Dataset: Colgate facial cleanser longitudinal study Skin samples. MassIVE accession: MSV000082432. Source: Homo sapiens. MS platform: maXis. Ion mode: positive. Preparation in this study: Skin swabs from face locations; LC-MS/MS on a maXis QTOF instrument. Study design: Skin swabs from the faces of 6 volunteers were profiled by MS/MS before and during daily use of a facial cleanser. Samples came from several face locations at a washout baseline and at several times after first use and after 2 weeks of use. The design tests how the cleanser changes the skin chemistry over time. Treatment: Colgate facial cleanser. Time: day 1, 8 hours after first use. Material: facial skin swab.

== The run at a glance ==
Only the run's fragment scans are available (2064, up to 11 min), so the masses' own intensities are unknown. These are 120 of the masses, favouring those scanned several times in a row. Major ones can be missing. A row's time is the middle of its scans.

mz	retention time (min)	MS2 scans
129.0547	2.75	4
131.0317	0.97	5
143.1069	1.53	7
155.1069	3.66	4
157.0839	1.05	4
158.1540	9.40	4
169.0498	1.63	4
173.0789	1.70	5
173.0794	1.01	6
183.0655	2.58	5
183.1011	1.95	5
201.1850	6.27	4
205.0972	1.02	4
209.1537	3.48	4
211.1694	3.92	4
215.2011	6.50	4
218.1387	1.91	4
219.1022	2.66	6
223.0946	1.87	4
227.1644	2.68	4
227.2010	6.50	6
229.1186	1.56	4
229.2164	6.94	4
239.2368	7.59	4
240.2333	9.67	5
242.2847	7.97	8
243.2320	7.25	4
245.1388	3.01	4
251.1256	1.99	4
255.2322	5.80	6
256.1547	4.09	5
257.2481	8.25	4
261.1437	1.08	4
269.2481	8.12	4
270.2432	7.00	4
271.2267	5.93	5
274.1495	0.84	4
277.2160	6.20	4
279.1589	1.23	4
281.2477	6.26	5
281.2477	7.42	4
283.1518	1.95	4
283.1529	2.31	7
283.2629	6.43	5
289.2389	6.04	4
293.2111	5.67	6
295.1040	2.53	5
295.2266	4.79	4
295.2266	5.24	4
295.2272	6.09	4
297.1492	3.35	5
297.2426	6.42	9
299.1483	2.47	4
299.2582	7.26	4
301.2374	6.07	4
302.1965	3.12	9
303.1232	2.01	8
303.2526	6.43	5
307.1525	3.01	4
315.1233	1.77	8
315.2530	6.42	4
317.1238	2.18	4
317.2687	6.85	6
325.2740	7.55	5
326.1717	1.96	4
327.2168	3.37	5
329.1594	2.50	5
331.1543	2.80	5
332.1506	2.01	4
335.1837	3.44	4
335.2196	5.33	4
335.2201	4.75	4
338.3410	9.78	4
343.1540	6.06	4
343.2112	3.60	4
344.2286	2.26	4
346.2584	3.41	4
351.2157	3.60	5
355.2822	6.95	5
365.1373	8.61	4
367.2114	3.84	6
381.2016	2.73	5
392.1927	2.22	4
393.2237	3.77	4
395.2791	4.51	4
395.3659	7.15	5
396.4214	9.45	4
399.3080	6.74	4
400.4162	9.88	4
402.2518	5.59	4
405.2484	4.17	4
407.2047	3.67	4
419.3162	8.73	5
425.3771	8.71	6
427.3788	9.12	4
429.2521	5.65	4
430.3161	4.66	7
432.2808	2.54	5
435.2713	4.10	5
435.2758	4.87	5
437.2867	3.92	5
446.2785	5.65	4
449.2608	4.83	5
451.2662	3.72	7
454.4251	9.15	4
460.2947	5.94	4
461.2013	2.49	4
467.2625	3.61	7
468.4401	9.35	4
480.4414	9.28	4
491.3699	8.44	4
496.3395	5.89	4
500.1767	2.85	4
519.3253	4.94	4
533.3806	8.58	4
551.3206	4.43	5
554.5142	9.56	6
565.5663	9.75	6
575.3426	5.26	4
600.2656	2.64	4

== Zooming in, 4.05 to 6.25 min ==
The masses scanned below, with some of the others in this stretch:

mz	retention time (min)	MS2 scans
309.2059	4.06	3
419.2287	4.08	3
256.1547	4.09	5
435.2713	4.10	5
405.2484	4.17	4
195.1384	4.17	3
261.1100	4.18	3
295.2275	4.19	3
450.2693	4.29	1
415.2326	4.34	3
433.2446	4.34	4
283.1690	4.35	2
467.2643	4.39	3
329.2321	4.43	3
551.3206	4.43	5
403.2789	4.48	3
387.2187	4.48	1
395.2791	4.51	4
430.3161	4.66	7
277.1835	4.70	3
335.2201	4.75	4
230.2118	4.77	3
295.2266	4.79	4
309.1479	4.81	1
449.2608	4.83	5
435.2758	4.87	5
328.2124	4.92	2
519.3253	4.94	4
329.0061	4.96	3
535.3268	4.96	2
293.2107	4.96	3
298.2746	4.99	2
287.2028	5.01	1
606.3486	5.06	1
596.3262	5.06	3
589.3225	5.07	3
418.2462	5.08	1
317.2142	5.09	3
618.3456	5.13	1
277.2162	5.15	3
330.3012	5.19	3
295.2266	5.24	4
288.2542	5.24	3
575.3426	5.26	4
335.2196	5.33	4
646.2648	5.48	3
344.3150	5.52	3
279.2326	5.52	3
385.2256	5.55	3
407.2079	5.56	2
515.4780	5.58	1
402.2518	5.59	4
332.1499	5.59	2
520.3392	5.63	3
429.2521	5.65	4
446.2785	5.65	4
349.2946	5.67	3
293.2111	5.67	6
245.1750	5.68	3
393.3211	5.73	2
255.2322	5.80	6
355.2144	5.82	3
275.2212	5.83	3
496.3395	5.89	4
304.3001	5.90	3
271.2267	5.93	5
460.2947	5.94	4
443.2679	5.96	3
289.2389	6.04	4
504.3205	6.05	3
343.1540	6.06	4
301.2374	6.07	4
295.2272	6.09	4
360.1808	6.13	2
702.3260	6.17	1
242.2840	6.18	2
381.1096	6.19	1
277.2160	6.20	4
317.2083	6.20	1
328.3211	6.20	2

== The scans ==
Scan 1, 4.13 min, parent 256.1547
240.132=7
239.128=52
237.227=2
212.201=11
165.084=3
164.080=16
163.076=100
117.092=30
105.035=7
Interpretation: Ion formula C13H22NO4+; adduct and structure open. Another ion of the same compound would help confirm this.
Fragment ions:
239.128: C13H19O4+ loss of NH3
163.076: C10H11O2+
117.092: C6H13O2+ loss of C7H9NO2

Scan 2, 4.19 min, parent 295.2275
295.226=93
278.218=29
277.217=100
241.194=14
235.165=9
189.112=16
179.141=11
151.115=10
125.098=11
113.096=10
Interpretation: Ion formula C18H31O3+; adduct and structure open.
Fragment ions:
295.226: precursor
277.217: C18H29O2+ loss of H2O
241.194: C18H25+ loss of 3 H2O
113.096: C7H13O+ loss of C11H18O2

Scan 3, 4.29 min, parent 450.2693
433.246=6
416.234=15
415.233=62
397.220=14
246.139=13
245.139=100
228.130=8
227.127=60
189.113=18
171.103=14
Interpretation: Ion formula probably C21H40NO9+.
Fragment ions:
433.246: C21H37O9+ loss of NH3
415.233: C21H35O8+ loss of H2O + NH3
397.220: C21H33O7+ loss of 2 H2O + NH3
245.139: C12H21O5+
227.127: C12H19O4+
189.113: C9H17O4+

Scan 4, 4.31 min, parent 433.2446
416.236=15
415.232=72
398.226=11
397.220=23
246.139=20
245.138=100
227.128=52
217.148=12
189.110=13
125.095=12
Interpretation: Ion formula probably C21H37O9+.
Fragment ions:
415.232: C21H35O8+ loss of H2O
397.220: C21H33O7+ loss of 2 H2O
245.138: C12H21O5+ loss of C9H16O4
227.128: C12H19O4+
125.095: C8H13O+

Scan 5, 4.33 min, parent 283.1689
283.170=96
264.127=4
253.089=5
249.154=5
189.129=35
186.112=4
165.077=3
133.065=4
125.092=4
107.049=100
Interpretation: Ion formula C19H23O2+; adduct and structure open.
Structure candidates for C19H24O3 [M+H-H2O]+, most likely first:
Centrolobol, Oc1ccc(CCCCC(O)CCc2ccc(O)cc2)cc1 (0.10)
not listed (0.90)
Fragment ions:
283.170: precursor
189.129: C13H17O+ loss of C6H6O
107.049: C7H7O+ loss of C12H16O

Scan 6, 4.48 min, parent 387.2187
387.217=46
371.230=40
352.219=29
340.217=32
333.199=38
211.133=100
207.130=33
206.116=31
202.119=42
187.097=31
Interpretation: No confident formula. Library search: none.

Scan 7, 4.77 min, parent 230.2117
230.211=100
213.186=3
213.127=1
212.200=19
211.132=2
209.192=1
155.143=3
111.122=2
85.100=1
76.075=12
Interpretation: C13H28NO2+; most likely C13H27NO2 as [M+H]+. No structure assigned. Class: Fatty Acyls.
Structure candidates for C13H27NO2 [M+H]+, most likely first:
N-(2-hydroxypropyl)decanamide, CCCCCCCCCC(=O)NCC(C)O (0.51)
not listed (0.49)
Fragment ions:
230.211: precursor
213.186: C13H25O2+ loss of NH3
212.200: C13H26NO+ loss of H2O
155.143: C10H19O+ loss of C3H9NO
85.100: C6H13+ loss of C7H15NO2
76.075: C3H10NO+ loss of C10H18O

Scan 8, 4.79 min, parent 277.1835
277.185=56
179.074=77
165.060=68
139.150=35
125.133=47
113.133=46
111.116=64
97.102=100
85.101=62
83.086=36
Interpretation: Ion formula C14H29O3S+; adduct and structure open.
Fragment ions:
277.185: precursor
179.074: C7H15O3S+ loss of C7H14
125.133: C9H17+ loss of C5H12O3S
113.133: C8H17+ loss of C6H12O3S
111.116: C8H15+ loss of C6H14O3S
97.102: C7H13+ loss of C7H16O3S
85.101: C6H13+ loss of C8H16O3S
83.086: C6H11+ loss of C8H18O3S

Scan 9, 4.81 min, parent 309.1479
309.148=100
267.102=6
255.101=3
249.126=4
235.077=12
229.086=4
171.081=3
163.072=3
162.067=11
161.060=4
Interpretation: Ion formula C20H21O3+; adduct and structure open.
Fragment ions:
309.148: precursor
267.102: C17H15O3+ loss of C3H6
255.101: C16H15O3+ loss of C4H6
249.126: C18H17O+ loss of C2H4O2
235.077: C16H11O2+ loss of C4H10O
229.086: C14H13O3+ loss of C6H8
171.081: C12H11O+ loss of C8H10O2
161.060: C10H9O2+ loss of C10H12O

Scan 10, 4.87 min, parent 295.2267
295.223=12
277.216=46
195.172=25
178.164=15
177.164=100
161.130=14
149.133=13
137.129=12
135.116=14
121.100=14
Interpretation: Ion formula C18H31O3+; adduct and structure open.
Fragment ions:
295.223: precursor
277.216: C18H29O2+ loss of H2O
177.164: C13H21+ loss of C5H10O3
149.133: C11H17+ loss of C7H14O3
135.116: C10H15+ loss of C8H16O3
121.100: C9H13+ loss of C9H18O3

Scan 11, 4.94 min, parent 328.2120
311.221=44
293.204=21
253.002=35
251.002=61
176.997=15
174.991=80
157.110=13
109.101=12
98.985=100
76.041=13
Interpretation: Ion formula probably C17H30NO5+. The call may need more than this one scan. Some main peaks are unassigned, so the spectrum may be mixed.

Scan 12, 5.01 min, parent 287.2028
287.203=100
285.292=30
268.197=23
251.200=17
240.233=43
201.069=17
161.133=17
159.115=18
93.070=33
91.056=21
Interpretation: By mass alone: 161.133 C12H17+. No confident formula. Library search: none.

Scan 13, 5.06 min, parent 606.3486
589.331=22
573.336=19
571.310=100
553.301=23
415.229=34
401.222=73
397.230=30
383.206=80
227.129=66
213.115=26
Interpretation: Ion formula C29H52NO12+; adduct and structure open. Another ion of the same compound would help confirm this.
Fragment ions:
571.310: C29H47O11+ loss of H2O + NH3
553.301: C29H45O10+ loss of 2 H2O + NH3
415.229: C21H35O8+ loss of C8H17NO4
383.206: C20H31O7+
227.129: C12H19O4+

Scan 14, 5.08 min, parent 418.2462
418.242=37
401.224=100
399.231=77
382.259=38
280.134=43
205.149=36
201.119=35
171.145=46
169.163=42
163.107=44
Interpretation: By mass alone: 163.107 C6H15N2O3+. No confident formula. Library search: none.

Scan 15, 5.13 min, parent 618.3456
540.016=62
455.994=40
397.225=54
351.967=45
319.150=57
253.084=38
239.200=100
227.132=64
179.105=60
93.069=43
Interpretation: Ion formula probably C28H57O10S2+. The selected precursor is its M+1 isotope peak.

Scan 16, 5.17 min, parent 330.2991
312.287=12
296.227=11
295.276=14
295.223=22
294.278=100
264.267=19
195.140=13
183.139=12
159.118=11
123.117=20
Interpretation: Ion formula C19H40NO3+; adduct and structure open.
Fragment ions:
312.287: C19H38NO2+ loss of H2O
294.278: C19H36NO+ loss of 2 H2O
264.267: C18H34N+
123.117: C9H15+

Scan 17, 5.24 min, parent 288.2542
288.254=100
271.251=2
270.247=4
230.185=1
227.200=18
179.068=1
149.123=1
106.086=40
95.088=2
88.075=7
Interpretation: Lauryl diethanolamide, CCCCCCCCCCCC(=O)N(CCO)CCO or a close isomer (C16H33NO3, [M+H]+). Class: Fatty Acyls.
Structure candidates for C16H33NO3 [M+H]+, most likely first:
Lauryl diethanolamide, CCCCCCCCCCCC(=O)N(CCO)CCO (0.16)
not listed (0.84)
Fragment ions:
288.254: precursor
227.200: C14H27O2+ loss of C2H7NO
106.086: C4H12NO2+ loss of C12H22O
88.075: C4H10NO+

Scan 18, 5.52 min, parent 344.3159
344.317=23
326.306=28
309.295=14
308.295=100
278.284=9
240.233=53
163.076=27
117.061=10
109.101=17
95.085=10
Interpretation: Ion formula C20H42NO3+; adduct and structure open.
Fragment ions:
344.317: precursor
326.306: C20H40NO2+ loss of H2O
308.295: C20H38NO+ loss of 2 H2O
278.284: C19H36N+
240.233: C15H30NO+ loss of C5H12O2
109.101: C8H13+
95.085: C7H11+

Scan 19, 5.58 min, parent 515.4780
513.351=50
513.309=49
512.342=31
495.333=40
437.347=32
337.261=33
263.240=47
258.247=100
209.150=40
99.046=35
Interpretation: Ion formula C30H63N2O4+; adduct and structure open. This scan alone may not settle the call. Some main peaks are unassigned, so the spectrum may be mixed.

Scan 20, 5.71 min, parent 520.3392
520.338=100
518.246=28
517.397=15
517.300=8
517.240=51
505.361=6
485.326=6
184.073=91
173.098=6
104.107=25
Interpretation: lysophosphatidylcholine; LPC 18:2; C26H50NO7P; [M+H]+.
Fragment ions:
520.338: precursor
184.073: C5H15NO4P+
104.107: C5H14NO+

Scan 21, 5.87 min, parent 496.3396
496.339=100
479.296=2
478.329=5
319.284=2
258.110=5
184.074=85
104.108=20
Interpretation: LPC 16:0, C24H50NO7P, [M+H]+; lysophosphatidylcholine by its class-specific fragments. Branching and the place of the chain on the backbone are not determined.
Fragment ions:
496.339: precursor
478.329: C24H49NO6P+ loss of H2O
104.108: C5H14NO+

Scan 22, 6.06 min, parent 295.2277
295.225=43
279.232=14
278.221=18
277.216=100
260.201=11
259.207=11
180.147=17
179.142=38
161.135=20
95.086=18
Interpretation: Ion formula C18H31O3+; adduct and structure open.
Fragment ions:
295.225: precursor
277.216: C18H29O2+ loss of H2O
179.142: C12H19O+ loss of C6H12O2
95.086: C7H11+

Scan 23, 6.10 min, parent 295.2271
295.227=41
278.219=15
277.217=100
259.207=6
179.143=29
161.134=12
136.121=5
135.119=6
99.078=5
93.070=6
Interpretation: C18H31O3+; most likely C18H30O3 as [M+H]+. No structure assigned.
Fragment ions:
295.227: precursor
277.217: C18H29O2+ loss of H2O
259.207: C18H27O+ loss of 2 H2O
179.143: C12H19O+ loss of C6H12O2
93.070: C7H9+

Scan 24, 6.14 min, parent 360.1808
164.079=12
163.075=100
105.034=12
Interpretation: Tentatively Di(propylene glycol) dibenzoate, CC(COCC(C)OC(=O)c1ccccc1)OC(=O)c1ccccc1 (C20H22O5, [M+NH4]+).
Structure candidates for C20H22O5 [M+NH4]+, most likely first:
Di(propylene glycol) dibenzoate, CC(COCC(C)OC(=O)c1ccccc1)OC(=O)c1ccccc1 (0.63)
2-(2-benzoyloxypropoxy)propyl benzoate, CC(COC(=O)c1ccccc1)OCC(C)OC(=O)c1ccccc1 (0.14)
2-(1-benzoyloxypropan-2-yloxy)propyl benzoate, CC(COC(=O)c1ccccc1)OC(C)COC(=O)c1ccccc1 (0.06)
3-(3-benzoyloxypropoxy)propyl benzoate, O=C(OCCCOCCCOC(=O)c1ccccc1)c1ccccc1 (0.04)
not listed (0.13)
Fragment ions:
163.075: C10H11O2+ loss of C10H15NO3
105.034: C7H5O+

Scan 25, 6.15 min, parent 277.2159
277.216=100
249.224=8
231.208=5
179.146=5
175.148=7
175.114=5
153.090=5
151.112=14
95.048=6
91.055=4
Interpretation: Ion formula C18H29O2+; adduct and structure open.

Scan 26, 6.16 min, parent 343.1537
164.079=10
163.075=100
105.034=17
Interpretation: Elutes with scan 24, and the two masses fit one molecule, C20H22O5, as [M+NH4]+ there and [M+H]+ here. Tentatively Di(propylene glycol) dibenzoate, CC(COCC(C)OC(=O)c1ccccc1)OC(=O)c1ccccc1 (C20H22O5, [M+H]+).
Structure candidates for C20H22O5 [M+H]+, most likely first:
Di(propylene glycol) dibenzoate, CC(COCC(C)OC(=O)c1ccccc1)OC(=O)c1ccccc1 (0.61)
2-(2-benzoyloxypropoxy)propyl benzoate, CC(COC(=O)c1ccccc1)OCC(C)OC(=O)c1ccccc1 (0.11)
3-(3-benzoyloxypropoxy)propyl benzoate, O=C(OCCCOCCCOC(=O)c1ccccc1)c1ccccc1 (0.10)
2-(1-benzoyloxypropan-2-yloxy)propyl benzoate, CC(COC(=O)c1ccccc1)OC(C)COC(=O)c1ccccc1 (0.09)
not listed (0.09)
Fragment ions:
163.075: C10H11O2+ loss of C10H12O3
105.034: C7H5O+

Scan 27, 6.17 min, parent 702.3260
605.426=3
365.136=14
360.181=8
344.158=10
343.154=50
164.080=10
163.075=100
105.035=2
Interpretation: Elutes with scan 24, and together they fit one molecule, C20H22O5, as [M+NH4]+ there and [2M+NH4]+ here. Tentatively Di(propylene glycol) dibenzoate, CC(COCC(C)OC(=O)c1ccccc1)OC(=O)c1ccccc1 or a related isomer (C20H22O5, [2M+NH4]+). Another ion of the same compound would help confirm this.
Fragment ions:
365.136: C22H21O5+
360.181: C20H26NO5+
343.154: C20H23O5+
163.075: C10H11O2+

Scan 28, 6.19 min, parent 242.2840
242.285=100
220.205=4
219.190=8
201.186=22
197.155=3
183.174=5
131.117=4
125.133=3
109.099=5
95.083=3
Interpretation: Ion formula probably C16H36N+.

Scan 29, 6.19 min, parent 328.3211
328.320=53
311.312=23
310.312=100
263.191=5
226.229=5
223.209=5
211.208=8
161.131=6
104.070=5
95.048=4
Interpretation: Ion formula C20H42NO2+; adduct and structure open.
Fragment ions:
328.320: precursor
310.312: C20H40NO+ loss of H2O
161.131: C12H17+
104.070: C4H10NO2+

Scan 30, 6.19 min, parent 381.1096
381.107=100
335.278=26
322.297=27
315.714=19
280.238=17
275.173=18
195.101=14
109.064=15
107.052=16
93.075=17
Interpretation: Comes out with scan 24, and the two masses fit one molecule, C20H22O5, as [M+NH4]+ there and [M+K]+ here. So this ion is probably C20H22KO5+.

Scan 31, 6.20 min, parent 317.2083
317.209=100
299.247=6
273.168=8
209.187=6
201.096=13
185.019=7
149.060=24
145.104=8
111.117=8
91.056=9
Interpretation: Ion formula probably C18H30NaO3+. This scan alone may not settle the call.

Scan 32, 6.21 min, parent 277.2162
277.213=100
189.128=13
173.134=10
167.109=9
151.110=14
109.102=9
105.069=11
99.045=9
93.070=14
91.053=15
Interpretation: Ion formula C18H29O2+; adduct and structure open.
Fragment ions:
277.213: precursor
189.128: C13H17O+ loss of C5H12O
151.110: C10H15O+ loss of C8H14O
109.102: C8H13+ loss of C10H16O2
105.069: C8H9+ loss of C10H20O2
99.045: C5H7O2+ loss of C13H22
93.070: C7H9+ loss of C11H20O2
91.053: C7H7+ loss of C11H22O2

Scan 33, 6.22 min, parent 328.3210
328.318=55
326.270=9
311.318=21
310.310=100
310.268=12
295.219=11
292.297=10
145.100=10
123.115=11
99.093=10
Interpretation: C20H42NO2+; most likely C20H41NO2 as [M+H]+. No structure assigned.
Fragment ions:
328.318: precursor
310.310: C20H40NO+ loss of H2O
292.297: C20H38N+ loss of 2 H2O

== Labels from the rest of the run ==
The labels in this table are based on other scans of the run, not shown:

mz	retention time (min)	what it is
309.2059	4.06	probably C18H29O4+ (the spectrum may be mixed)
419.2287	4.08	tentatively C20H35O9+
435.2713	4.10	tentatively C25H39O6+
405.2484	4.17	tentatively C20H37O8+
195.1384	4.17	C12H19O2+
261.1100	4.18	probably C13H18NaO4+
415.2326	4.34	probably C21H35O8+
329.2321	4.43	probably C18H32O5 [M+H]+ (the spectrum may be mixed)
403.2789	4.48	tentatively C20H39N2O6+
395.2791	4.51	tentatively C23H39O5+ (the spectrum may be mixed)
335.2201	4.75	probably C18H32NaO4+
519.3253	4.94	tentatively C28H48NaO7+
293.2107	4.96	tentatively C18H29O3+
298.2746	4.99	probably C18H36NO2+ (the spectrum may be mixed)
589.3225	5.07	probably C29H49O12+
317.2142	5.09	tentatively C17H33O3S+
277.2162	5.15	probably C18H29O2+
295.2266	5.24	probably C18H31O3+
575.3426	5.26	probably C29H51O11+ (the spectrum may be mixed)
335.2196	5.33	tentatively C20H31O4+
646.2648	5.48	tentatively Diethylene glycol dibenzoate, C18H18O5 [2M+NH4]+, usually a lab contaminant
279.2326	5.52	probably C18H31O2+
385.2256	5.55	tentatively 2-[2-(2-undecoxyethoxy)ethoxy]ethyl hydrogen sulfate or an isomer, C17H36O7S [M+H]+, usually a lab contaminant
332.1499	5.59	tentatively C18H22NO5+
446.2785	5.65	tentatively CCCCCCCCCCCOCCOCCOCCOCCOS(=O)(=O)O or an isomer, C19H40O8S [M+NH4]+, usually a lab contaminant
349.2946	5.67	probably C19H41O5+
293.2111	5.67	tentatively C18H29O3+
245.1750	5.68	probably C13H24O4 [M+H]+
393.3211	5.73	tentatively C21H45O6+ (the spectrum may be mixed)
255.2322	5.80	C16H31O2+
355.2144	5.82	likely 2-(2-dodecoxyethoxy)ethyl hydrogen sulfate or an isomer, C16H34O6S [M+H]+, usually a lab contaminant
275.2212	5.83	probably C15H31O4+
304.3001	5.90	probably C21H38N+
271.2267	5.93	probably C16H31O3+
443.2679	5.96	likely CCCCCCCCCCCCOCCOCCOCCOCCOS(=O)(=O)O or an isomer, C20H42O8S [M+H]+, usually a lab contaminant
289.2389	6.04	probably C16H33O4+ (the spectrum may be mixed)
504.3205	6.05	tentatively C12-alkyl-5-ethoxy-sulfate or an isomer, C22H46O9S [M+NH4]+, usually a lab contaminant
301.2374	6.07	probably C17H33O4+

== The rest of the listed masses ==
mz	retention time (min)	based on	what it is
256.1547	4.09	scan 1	probably C13H22NO4+
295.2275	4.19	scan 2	C18H31O3+
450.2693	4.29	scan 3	tentatively C21H40NO9+
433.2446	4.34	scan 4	tentatively C21H37O9+
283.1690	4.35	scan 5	C19H23O2+
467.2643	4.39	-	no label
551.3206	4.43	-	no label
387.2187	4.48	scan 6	no label
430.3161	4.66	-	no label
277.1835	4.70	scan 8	C14H29O3S+
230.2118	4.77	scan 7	probably C13H27NO2 [M+H]+
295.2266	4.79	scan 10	C18H31O3+
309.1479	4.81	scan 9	C20H21O3+
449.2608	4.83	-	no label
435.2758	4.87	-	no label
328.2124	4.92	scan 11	tentatively C17H30NO5+ (the spectrum may be mixed)
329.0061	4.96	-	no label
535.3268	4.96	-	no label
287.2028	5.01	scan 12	no label
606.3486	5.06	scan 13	probably C29H52NO12+
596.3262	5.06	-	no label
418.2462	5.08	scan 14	no label
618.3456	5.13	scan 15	perhaps an isotope peak of C28H57O10S2+
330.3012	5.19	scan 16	C19H40NO3+
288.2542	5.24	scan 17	Lauryl diethanolamide or an isomer, C16H33NO3 [M+H]+, usually a lab contaminant
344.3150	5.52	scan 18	C20H42NO3+
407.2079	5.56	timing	probably [M+Na]+ of the molecule that gives 385.2256 (C17H36O7S), usually a lab contaminant
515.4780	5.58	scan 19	probably C30H63N2O4+ (the spectrum may be mixed)
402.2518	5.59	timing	probably [M+NH4]+ of the molecule that gives 385.2256 (C17H36O7S), usually a lab contaminant
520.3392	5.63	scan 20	LPC 18:2, C26H50NO7P [M+H]+
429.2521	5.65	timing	probably [M+H]+ of the molecule that gives 446.2785 (tentatively CCCCCCCCCCCOCCOCCOCCOCCOS(=O)(=O)O or an isomer), usually a lab contaminant
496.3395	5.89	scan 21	LPC 16:0, C24H50NO7P [M+H]+
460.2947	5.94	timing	probably [M+NH4]+ of the molecule that gives 443.2679 (likely CCCCCCCCCCCCOCCOCCOCCOCCOS(=O)(=O)O or an isomer), usually a lab contaminant
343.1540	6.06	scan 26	tentatively Di(propylene glycol) dibenzoate, C20H22O5 [M+H]+, usually a lab contaminant
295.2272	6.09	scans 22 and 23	probably C18H30O3 [M+H]+
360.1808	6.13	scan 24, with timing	probably [M+NH4]+ of the molecule that gives 343.1540 (tentatively Di(propylene glycol) dibenzoate), usually a lab contaminant
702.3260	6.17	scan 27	tentatively Di(propylene glycol) dibenzoate or an isomer, C20H22O5 [2M+NH4]+, usually a lab contaminant
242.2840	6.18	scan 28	tentatively C16H36N+
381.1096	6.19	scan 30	tentatively C20H22KO5+ (the spectrum may be mixed)
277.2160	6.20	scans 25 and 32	probably C18H29O2+
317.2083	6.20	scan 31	tentatively C18H30NaO3+
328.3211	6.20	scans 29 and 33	probably C20H41NO2 [M+H]+

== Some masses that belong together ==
- At 5.55 min, 3 masses probably come from one molecule, tentatively 2-[2-(2-undecoxyethoxy)ethoxy]ethyl hydrogen sulfate or an isomer (C17H36O7S), usually a lab contaminant: 385.2256 [M+H]+, 407.2079 [M+Na]+ and 402.2518 [M+NH4]+.
- At 5.65 min, 2 masses probably come from one molecule, tentatively CCCCCCCCCCCOCCOCCOCCOCCOS(=O)(=O)O or an isomer (C19H40O8S), usually a lab contaminant: 446.2785 [M+NH4]+ and 429.2521 [M+H]+.
- At 5.96 min, 2 masses probably come from one molecule, likely CCCCCCCCCCCCOCCOCCOCCOCCOS(=O)(=O)O or an isomer (C20H42O8S), usually a lab contaminant: 443.2679 [M+H]+ and 460.2947 [M+NH4]+.
- At 6.06 min, 2 masses probably come from one molecule, tentatively Di(propylene glycol) dibenzoate (C20H22O5), usually a lab contaminant: 343.1540 [M+H]+ and 360.1808 [M+NH4]+.